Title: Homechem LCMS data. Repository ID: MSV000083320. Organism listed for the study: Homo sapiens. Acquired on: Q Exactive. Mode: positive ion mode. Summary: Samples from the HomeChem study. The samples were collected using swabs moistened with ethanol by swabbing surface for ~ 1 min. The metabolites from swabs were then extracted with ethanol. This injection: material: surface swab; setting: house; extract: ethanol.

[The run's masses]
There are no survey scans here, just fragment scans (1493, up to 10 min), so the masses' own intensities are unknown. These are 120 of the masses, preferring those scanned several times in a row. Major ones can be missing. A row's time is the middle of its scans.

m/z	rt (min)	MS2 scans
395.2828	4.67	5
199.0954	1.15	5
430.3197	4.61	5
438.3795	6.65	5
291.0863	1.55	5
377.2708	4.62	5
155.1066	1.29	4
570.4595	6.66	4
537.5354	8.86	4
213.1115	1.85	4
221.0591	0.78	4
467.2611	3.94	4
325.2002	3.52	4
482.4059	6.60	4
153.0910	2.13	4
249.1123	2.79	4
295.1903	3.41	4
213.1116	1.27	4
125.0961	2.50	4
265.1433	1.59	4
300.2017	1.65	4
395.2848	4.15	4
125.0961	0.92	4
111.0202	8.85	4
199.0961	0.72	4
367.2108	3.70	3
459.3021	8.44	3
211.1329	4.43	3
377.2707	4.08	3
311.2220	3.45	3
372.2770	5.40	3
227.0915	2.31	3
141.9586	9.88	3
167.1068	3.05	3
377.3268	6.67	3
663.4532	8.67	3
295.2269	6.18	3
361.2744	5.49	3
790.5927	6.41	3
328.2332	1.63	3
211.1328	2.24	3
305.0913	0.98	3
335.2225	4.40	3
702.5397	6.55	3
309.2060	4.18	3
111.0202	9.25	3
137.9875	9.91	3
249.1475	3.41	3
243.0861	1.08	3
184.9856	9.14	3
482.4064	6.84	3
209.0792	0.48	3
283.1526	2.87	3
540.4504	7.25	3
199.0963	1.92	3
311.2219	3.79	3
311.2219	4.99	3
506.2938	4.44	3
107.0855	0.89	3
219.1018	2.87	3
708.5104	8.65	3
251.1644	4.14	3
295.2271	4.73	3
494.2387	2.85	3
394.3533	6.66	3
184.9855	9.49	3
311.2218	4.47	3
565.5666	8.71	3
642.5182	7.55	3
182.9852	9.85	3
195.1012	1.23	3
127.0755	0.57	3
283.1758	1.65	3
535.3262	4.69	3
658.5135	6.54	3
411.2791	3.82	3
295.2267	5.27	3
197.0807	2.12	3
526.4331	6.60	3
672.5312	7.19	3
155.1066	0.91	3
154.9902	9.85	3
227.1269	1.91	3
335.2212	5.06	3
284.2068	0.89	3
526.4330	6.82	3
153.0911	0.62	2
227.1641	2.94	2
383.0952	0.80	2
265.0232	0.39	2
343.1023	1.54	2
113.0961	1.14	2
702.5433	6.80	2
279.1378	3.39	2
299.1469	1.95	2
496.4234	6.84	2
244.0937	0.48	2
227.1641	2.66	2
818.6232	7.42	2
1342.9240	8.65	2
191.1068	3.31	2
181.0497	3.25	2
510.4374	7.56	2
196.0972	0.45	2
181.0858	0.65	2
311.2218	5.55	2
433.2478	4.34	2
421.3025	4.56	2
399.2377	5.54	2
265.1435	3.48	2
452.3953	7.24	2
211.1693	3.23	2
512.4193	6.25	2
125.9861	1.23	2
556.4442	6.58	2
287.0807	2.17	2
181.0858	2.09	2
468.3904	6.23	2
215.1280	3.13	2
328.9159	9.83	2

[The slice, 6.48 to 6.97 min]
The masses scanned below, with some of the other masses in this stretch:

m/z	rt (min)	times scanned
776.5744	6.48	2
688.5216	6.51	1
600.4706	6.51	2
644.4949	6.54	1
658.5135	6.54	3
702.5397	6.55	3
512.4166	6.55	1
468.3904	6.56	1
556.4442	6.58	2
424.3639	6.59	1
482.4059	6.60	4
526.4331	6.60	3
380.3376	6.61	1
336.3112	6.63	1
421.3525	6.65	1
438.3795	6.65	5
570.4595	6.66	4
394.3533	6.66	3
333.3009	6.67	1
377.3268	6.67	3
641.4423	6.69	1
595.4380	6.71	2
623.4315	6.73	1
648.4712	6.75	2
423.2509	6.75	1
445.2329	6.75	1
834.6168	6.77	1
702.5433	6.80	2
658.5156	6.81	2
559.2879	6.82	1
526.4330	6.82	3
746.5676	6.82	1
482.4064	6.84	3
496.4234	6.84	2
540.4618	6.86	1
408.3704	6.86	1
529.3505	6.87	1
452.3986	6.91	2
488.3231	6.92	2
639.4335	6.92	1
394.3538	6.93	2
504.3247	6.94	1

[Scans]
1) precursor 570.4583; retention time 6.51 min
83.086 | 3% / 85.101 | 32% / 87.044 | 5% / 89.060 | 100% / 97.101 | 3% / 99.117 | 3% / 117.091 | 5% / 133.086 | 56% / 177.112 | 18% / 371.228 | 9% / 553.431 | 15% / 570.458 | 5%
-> Likely formula C29H60O9 ([M+NH4]+, ion C29H64NO9+).
Candidates for C29H60O9 [M+NH4]+, with the chance of each:
  24% CCCCCCCCCCCCCOCCOCCOCCOCCOCCOCCOCCOCCO
  4% CCCCCCCCCCCCOCCOCCOCCOCCOCCOCCOCCOCCOC
  3% CC(C)CCCCCCCCCCOCCOCCOCCOCCOCCOCCOCCOCCO
  69% other
Fragment ions:
  570.458 precursor
  553.431 C29H61O9+ loss of NH3
  371.228 C16H35O9+
  177.112 C8H17O4+
  133.086 C6H13O3+
  117.091 C6H13O2+
  89.060 C4H9O2+
  87.044 C4H7O2+
  85.101 C6H13+

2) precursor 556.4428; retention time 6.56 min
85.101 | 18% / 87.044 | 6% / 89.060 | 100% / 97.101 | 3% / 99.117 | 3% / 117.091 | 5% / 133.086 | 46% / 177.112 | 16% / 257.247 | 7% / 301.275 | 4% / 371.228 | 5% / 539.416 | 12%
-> Tentatively Octaethylene glycol monododecyl ether, CCCCCCCCCCCCOCCOCCOCCOCCOCCOCCOCCOCCO or a related isomer (C28H58O9, [M+NH4]+). Likely class: Organooxygen compounds.
Fragment ions:
  539.416 C28H59O9+ loss of NH3
  371.228 C16H35O9+
  257.247 C16H33O2+
  177.112 C8H17O4+
  133.086 C6H13O3+
  117.091 C6H13O2+
  89.060 C4H9O2+
  87.044 C4H7O2+
  85.101 C6H13+

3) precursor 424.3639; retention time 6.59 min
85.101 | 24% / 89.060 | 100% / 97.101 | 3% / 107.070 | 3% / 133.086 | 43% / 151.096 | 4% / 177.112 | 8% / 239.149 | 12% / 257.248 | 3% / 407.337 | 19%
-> [M+NH4]+ of C22H46O6; probably Laureth-5, CCCCCCCCCCCCOCCOCCOCCOCCOCCO or a near isomer. Likely class: Organooxygen compounds.
Fragment ions:
  407.337 C22H47O6+ loss of NH3
  239.149 C10H23O6+
  151.096 C6H15O4+
  85.101 C6H13+

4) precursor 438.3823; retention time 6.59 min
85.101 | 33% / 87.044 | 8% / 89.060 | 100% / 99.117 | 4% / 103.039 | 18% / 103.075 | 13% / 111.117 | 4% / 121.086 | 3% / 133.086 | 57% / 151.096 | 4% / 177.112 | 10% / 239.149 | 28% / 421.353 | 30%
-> Fragments with one fitting formula: 133.086 C6H13O3+, 103.075 C5H11O2+, 103.039 C4H7O3+, 89.060 C4H9O2+, 87.044 C4H7O2+, 85.101 C6H13+.

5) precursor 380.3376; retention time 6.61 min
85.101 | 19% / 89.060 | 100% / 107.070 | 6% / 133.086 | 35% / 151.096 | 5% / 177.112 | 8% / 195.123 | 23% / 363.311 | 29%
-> [M+NH4]+ of C20H42O5; probably 3,6,9,12-Tetraoxatetracosan-1-ol, CCCCCCCCCCCCOCCOCCOCCOCCO or a near isomer.
Fragment ions:
  363.311 C20H43O5+ loss of NH3
  195.123 C8H19O5+
  151.096 C6H15O4+
  107.070 C4H11O3+
  85.101 C6H13+

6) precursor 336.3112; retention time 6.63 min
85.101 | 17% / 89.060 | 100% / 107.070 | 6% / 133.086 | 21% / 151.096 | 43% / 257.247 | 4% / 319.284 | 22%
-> [M+NH4]+ of C18H38O4; probably Triethylene Glycol Monododecyl Ether, CCCCCCCCCCCCOCCOCCOCCO or a near isomer.
Fragment ions:
  319.284 C18H39O4+ loss of NH3
  257.247 C16H33O2+
  151.096 C6H15O4+
  107.070 C4H11O3+
  85.101 C6H13+

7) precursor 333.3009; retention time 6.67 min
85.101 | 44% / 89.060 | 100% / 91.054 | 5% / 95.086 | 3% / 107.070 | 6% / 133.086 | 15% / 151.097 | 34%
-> Tentatively 2-[2-(2-tridecoxyethoxy)ethoxy]ethanol, CCCCCCCCCCCCCOCCOCCOCCO or a related isomer (C19H40O4, [M+H]+).
Fragment ions:
  151.097 C6H15O4+
  107.070 C4H11O3+
  91.054 C7H7+
  85.101 C6H13+

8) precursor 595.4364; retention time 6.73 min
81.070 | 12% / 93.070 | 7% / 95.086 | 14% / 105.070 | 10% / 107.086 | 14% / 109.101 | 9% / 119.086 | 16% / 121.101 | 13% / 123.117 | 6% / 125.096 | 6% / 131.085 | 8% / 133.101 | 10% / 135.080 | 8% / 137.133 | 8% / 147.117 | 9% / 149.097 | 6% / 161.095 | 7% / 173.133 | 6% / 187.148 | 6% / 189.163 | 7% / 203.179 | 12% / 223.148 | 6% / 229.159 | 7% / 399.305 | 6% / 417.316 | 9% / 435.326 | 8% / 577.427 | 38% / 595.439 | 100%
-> Ion formula probably C38H59O5+. A better scan would help confirm this.
Fragment ions:
  595.439 precursor
  577.427 C38H57O4+ loss of H2O
  435.326 C30H43O2+
  417.316 C30H41O+
  229.159 C16H21O+
  223.148 C17H19+
  203.179 C15H23+
  189.163 C14H21+
  187.148 C14H19+
  173.133 C13H17+
  161.095 C11H13O+
  149.097 C10H13O+
  147.117 C11H15+
  137.133 C10H17+
  135.080 C9H11O+
  133.101 C10H13+
  131.085 C10H11+
  125.096 C8H13O+
  123.117 C9H15+
  121.101 C9H13+
  119.086 C9H11+
  109.101 C8H13+
  107.086 C8H11+
  105.070 C8H9+
  95.086 C7H11+
  93.070 C7H9+
  81.070 C6H9+

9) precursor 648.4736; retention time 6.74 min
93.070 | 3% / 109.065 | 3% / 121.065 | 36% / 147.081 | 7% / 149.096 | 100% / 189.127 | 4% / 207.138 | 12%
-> Candidate ion formulas, none certain: C40H62N3O4+ 0.20. Fragments with one fitting formula: 149.096 C10H13O+, 121.065 C8H9O+.

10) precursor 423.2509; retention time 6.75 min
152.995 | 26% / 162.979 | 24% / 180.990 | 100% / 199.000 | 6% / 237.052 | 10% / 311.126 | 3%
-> [M+H]+ of C20H39O7P; best candidate, uncertain: dibutyl 2-dibutoxyphosphorylbutanedioate, CCCCOC(=O)CC(C(=O)OCCCC)P(=O)(OCCCC)OCCCC.
Candidates for C20H39O7P [M+H]+, with the chance of each:
  63% dibutyl 2-dibutoxyphosphorylbutanedioate, CCCCOC(=O)CC(C(=O)OCCCC)P(=O)(OCCCC)OCCCC
  37% other
Fragment ions:
  237.052 C8H14O6P+
  199.000 C4H8O7P+
  180.990 C4H6O6P+
  162.979 C4H4O5P+
  152.995 C3H6O5P+

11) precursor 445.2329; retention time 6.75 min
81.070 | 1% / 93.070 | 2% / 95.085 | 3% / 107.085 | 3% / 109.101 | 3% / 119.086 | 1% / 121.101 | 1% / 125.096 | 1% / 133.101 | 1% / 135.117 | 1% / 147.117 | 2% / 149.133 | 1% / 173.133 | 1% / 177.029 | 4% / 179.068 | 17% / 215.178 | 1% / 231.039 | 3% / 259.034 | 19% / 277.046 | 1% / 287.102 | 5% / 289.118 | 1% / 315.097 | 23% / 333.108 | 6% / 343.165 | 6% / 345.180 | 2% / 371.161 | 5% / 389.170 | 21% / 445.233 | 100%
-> Comes out with scan 10, and the two masses fit one molecule, C20H39O7P, as [M+H]+ there and [M+Na]+ here. [M+Na]+ of C20H39O7P; best candidate, uncertain: dibutyl 2-dibutoxyphosphorylbutanedioate, CCCCOC(=O)CC(C(=O)OCCCC)P(=O)(OCCCC)OCCCC.
Candidates for C20H39O7P [M+Na]+, with the chance of each:
  53% dibutyl 2-dibutoxyphosphorylbutanedioate, CCCCOC(=O)CC(C(=O)OCCCC)P(=O)(OCCCC)OCCCC
  6% CC(C)COC(=O)CC(C(=O)OCC(C)C)P(=O)(OCC(C)C)OCC(C)C (in silico)
  41% other
Fragment ions:
  445.233 precursor
  389.170 C16H31NaO7P+ loss of C4H8
  371.161 C16H29NaO6P+ loss of C4H10O
  345.180 C15H31NaO5P+
  343.165 C15H29NaO5P+
  333.108 C12H23NaO7P+
  315.097 C12H21NaO6P+
  289.118 C11H23NaO5P+
  287.102 C11H21NaO5P+
  277.046 C8H15NaO7P+
  259.034 C8H13NaO6P+
  231.039 C7H13NaO5P+
  179.068 C8H12NaO3+
  177.029 C4H11NaO4P+
  173.133 C13H17+
  149.133 C11H17+
  147.117 C11H15+
  135.117 C10H15+
  133.101 C10H13+
  125.096 C8H13O+
  121.101 C9H13+
  119.086 C9H11+
  109.101 C8H13+
  107.085 C8H11+
  95.085 C7H11+
  93.070 C7H9+
  81.070 C6H9+

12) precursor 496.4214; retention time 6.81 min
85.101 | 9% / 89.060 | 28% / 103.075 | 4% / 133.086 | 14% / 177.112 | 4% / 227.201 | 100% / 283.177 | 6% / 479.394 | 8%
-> Tentatively 3,6,9,12,15,18-Hexaoxadotriacontan-1-ol, CCCCCCCCCCCCCCOCCOCCOCCOCCOCCOCCO or a related isomer (C26H54O7, [M+NH4]+). Likely class: Organooxygen compounds.
Candidates for C26H54O7 [M+NH4]+, with the chance of each:
  41% 3,6,9,12,15,18-Hexaoxadotriacontan-1-ol, CCCCCCCCCCCCCCOCCOCCOCCOCCOCCOCCO
  59% other
Fragment ions:
  479.394 C26H55O7+ loss of NH3
  227.201 C14H27O2+
  85.101 C6H13+

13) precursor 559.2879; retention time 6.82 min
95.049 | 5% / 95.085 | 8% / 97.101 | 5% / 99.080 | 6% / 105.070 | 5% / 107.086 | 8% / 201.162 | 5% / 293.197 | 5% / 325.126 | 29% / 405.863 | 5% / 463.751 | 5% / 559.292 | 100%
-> Candidate ion formulas, none certain: C29H44NaO9+ 0.58. Top candidate: [M+Na]+ of C29H44O9. Assuming C29H44NaO9+: fragment formulas: 325.126 C14H22NaO7+, 107.086 C8H11+, 105.070 C8H9+, 99.080 C6H11O+, 97.101 C7H13+, 95.085 C7H11+, 95.049 C6H7O+.

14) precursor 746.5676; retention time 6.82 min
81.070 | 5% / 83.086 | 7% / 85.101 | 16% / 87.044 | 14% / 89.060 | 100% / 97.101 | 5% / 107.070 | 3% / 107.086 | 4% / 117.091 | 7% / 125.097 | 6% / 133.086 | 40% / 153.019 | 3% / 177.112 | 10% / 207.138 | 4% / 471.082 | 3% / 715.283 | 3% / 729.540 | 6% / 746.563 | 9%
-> Fragments with one fitting formula: 133.086 C6H13O3+, 117.091 C6H13O2+, 97.101 C7H13+, 89.060 C4H9O2+, 87.044 C4H7O2+, 85.101 C6H13+, 83.086 C6H11+, 81.070 C6H9+.

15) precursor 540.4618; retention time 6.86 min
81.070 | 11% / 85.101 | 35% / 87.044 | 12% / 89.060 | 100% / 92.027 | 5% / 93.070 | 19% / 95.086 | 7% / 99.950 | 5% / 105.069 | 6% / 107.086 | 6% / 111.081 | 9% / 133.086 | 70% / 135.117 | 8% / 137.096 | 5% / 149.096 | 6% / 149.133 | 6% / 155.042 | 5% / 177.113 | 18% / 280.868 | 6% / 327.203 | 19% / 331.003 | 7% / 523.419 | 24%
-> Ion formula probably C32H62NO5+. The call may need more than this one scan.
Fragment ions:
  149.133 C11H17+
  149.096 C10H13O+
  137.096 C9H13O+
  135.117 C10H15+
  111.081 C7H11O+
  107.086 C8H11+
  105.069 C8H9+
  95.086 C7H11+
  93.070 C7H9+
  87.044 C4H7O2+
  85.101 C6H13+
  81.070 C6H9+

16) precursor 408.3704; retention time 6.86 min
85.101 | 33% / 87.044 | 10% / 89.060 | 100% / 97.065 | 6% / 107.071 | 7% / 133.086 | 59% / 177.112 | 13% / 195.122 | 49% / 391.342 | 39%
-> Tentatively 2-[2-[2-(2-tetradecoxyethoxy)ethoxy]ethoxy]ethanol, CCCCCCCCCCCCCCOCCOCCOCCOCCO or a related isomer (C22H46O5, [M+NH4]+).
Fragment ions:
  391.342 C22H47O5+ loss of NH3
  195.122 C8H19O5+
  107.071 C4H11O3+
  97.065 C6H9O+
  87.044 C4H7O2+
  85.101 C6H13+

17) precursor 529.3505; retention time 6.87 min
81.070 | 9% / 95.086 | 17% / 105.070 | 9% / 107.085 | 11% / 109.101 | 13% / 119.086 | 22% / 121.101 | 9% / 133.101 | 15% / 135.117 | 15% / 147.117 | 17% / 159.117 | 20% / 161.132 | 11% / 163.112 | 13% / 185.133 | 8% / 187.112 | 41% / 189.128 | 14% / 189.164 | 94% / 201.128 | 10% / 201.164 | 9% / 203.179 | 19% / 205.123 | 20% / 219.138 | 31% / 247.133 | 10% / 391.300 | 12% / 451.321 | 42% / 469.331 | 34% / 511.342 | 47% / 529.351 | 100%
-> Ion formula probably C30H50NaO6+. A better scan would help confirm this.
Fragment ions:
  529.351 precursor
  469.331 C30H45O4+
  451.321 C30H43O3+
  391.300 C28H39O+
  247.133 C15H19O3+
  219.138 C14H19O2+
  205.123 C13H17O2+
  203.179 C15H23+
  201.164 C15H21+
  201.128 C14H17O+
  189.164 C14H21+
  189.128 C13H17O+
  187.112 C13H15O+
  185.133 C14H17+
  163.112 C11H15O+
  161.132 C12H17+
  159.117 C12H15+
  147.117 C11H15+
  135.117 C10H15+
  133.101 C10H13+
  121.101 C9H13+
  119.086 C9H11+
  109.101 C8H13+
  107.085 C8H11+
  105.070 C8H9+
  95.086 C7H11+
  81.070 C6H9+

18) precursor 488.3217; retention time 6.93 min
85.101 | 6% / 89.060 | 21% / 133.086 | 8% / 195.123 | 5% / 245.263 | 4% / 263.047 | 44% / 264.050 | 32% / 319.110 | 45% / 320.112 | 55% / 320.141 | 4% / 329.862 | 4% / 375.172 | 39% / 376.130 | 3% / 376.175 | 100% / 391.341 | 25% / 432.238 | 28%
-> Fragments with one fitting formula: 133.086 C6H13O3+, 89.060 C4H9O2+, 85.101 C6H13+.

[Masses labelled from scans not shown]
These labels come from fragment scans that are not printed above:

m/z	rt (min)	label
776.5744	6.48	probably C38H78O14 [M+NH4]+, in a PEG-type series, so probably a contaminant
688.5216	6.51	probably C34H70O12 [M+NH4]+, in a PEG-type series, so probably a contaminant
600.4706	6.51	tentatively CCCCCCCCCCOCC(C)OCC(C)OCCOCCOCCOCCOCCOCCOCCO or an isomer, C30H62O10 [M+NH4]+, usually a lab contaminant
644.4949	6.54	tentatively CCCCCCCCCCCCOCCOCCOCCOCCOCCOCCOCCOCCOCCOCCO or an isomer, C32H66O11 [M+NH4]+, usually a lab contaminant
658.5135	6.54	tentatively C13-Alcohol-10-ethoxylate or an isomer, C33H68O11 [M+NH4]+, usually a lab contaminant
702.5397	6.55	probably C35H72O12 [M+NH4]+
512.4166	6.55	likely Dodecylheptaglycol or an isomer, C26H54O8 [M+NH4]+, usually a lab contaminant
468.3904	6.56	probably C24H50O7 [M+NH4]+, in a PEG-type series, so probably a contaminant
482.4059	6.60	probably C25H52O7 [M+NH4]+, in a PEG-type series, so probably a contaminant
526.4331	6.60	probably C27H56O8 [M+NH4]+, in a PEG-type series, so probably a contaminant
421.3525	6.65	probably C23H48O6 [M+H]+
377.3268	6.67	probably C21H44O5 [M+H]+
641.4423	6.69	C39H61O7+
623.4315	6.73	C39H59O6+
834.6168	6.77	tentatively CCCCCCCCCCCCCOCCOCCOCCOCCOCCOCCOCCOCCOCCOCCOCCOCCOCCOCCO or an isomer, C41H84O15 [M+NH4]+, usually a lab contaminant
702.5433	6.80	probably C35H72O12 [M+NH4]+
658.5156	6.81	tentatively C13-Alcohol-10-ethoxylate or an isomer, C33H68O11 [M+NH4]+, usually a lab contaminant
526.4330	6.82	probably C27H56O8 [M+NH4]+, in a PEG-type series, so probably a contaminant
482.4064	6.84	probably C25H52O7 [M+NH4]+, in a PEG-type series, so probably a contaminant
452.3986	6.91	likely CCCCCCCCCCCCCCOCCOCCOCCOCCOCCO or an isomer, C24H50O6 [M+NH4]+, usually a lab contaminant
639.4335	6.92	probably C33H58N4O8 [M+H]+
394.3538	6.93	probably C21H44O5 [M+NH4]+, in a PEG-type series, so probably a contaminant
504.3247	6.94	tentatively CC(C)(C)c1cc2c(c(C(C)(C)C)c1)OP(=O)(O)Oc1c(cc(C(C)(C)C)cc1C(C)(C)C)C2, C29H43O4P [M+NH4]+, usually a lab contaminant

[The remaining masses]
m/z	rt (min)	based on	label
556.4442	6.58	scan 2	tentatively Octaethylene glycol monododecyl ether or an isomer, C28H58O9 [M+NH4]+, usually a lab contaminant
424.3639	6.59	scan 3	likely Laureth-5 or an isomer, C22H46O6 [M+NH4]+, usually a lab contaminant
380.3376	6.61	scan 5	likely 3,6,9,12-Tetraoxatetracosan-1-ol or an isomer, C20H42O5 [M+NH4]+, usually a lab contaminant
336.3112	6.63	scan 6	likely Triethylene Glycol Monododecyl Ether or an isomer, C18H38O4 [M+NH4]+, usually a lab contaminant
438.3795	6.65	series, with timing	probably [M+NH4]+ of the molecule that gives 421.3525 (C23H48O6)
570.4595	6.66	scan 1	probably C29H60O9 [M+NH4]+, in a PEG-type series, so probably a contaminant
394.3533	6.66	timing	probably [M+NH4]+ of the molecule that gives 377.3268 (C21H44O5)
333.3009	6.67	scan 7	tentatively 2-[2-(2-tridecoxyethoxy)ethoxy]ethanol or an isomer, C19H40O4 [M+H]+, usually a lab contaminant
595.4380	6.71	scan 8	tentatively C38H59O5+
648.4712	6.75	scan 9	no label
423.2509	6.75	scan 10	tentatively dibutyl 2-dibutoxyphosphorylbutanedioate, C20H39O7P [M+H]+, usually a lab contaminant
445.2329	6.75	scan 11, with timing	probably [M+Na]+ of the molecule that gives 423.2509 (tentatively dibutyl 2-dibutoxyphosphorylbutanedioate), usually a lab contaminant
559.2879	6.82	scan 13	no label
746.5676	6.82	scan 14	no label
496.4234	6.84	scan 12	tentatively 3,6,9,12,15,18-Hexaoxadotriacontan-1-ol or an isomer, C26H54O7 [M+NH4]+, usually a lab contaminant
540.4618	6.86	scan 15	tentatively C32H62NO5+
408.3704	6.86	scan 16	tentatively 2-[2-[2-(2-tetradecoxyethoxy)ethoxy]ethoxy]ethanol or an isomer, C22H46O5 [M+NH4]+, usually a lab contaminant
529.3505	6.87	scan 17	tentatively C30H50NaO6+
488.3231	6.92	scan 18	no label

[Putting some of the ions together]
- At 6.65 min, 2 masses probably come from one molecule, C23H48O6: 421.3525 [M+H]+ and 438.3795 [M+NH4]+.
- At 6.67 min, 2 masses probably come from one molecule, C21H44O5: 377.3268 [M+H]+ and 394.3533 [M+NH4]+.
- At 6.75 min, 2 masses probably come from one molecule, tentatively dibutyl 2-dibutoxyphosphorylbutanedioate (C20H39O7P), usually a lab contaminant: 423.2509 [M+H]+ and 445.2329 [M+Na]+.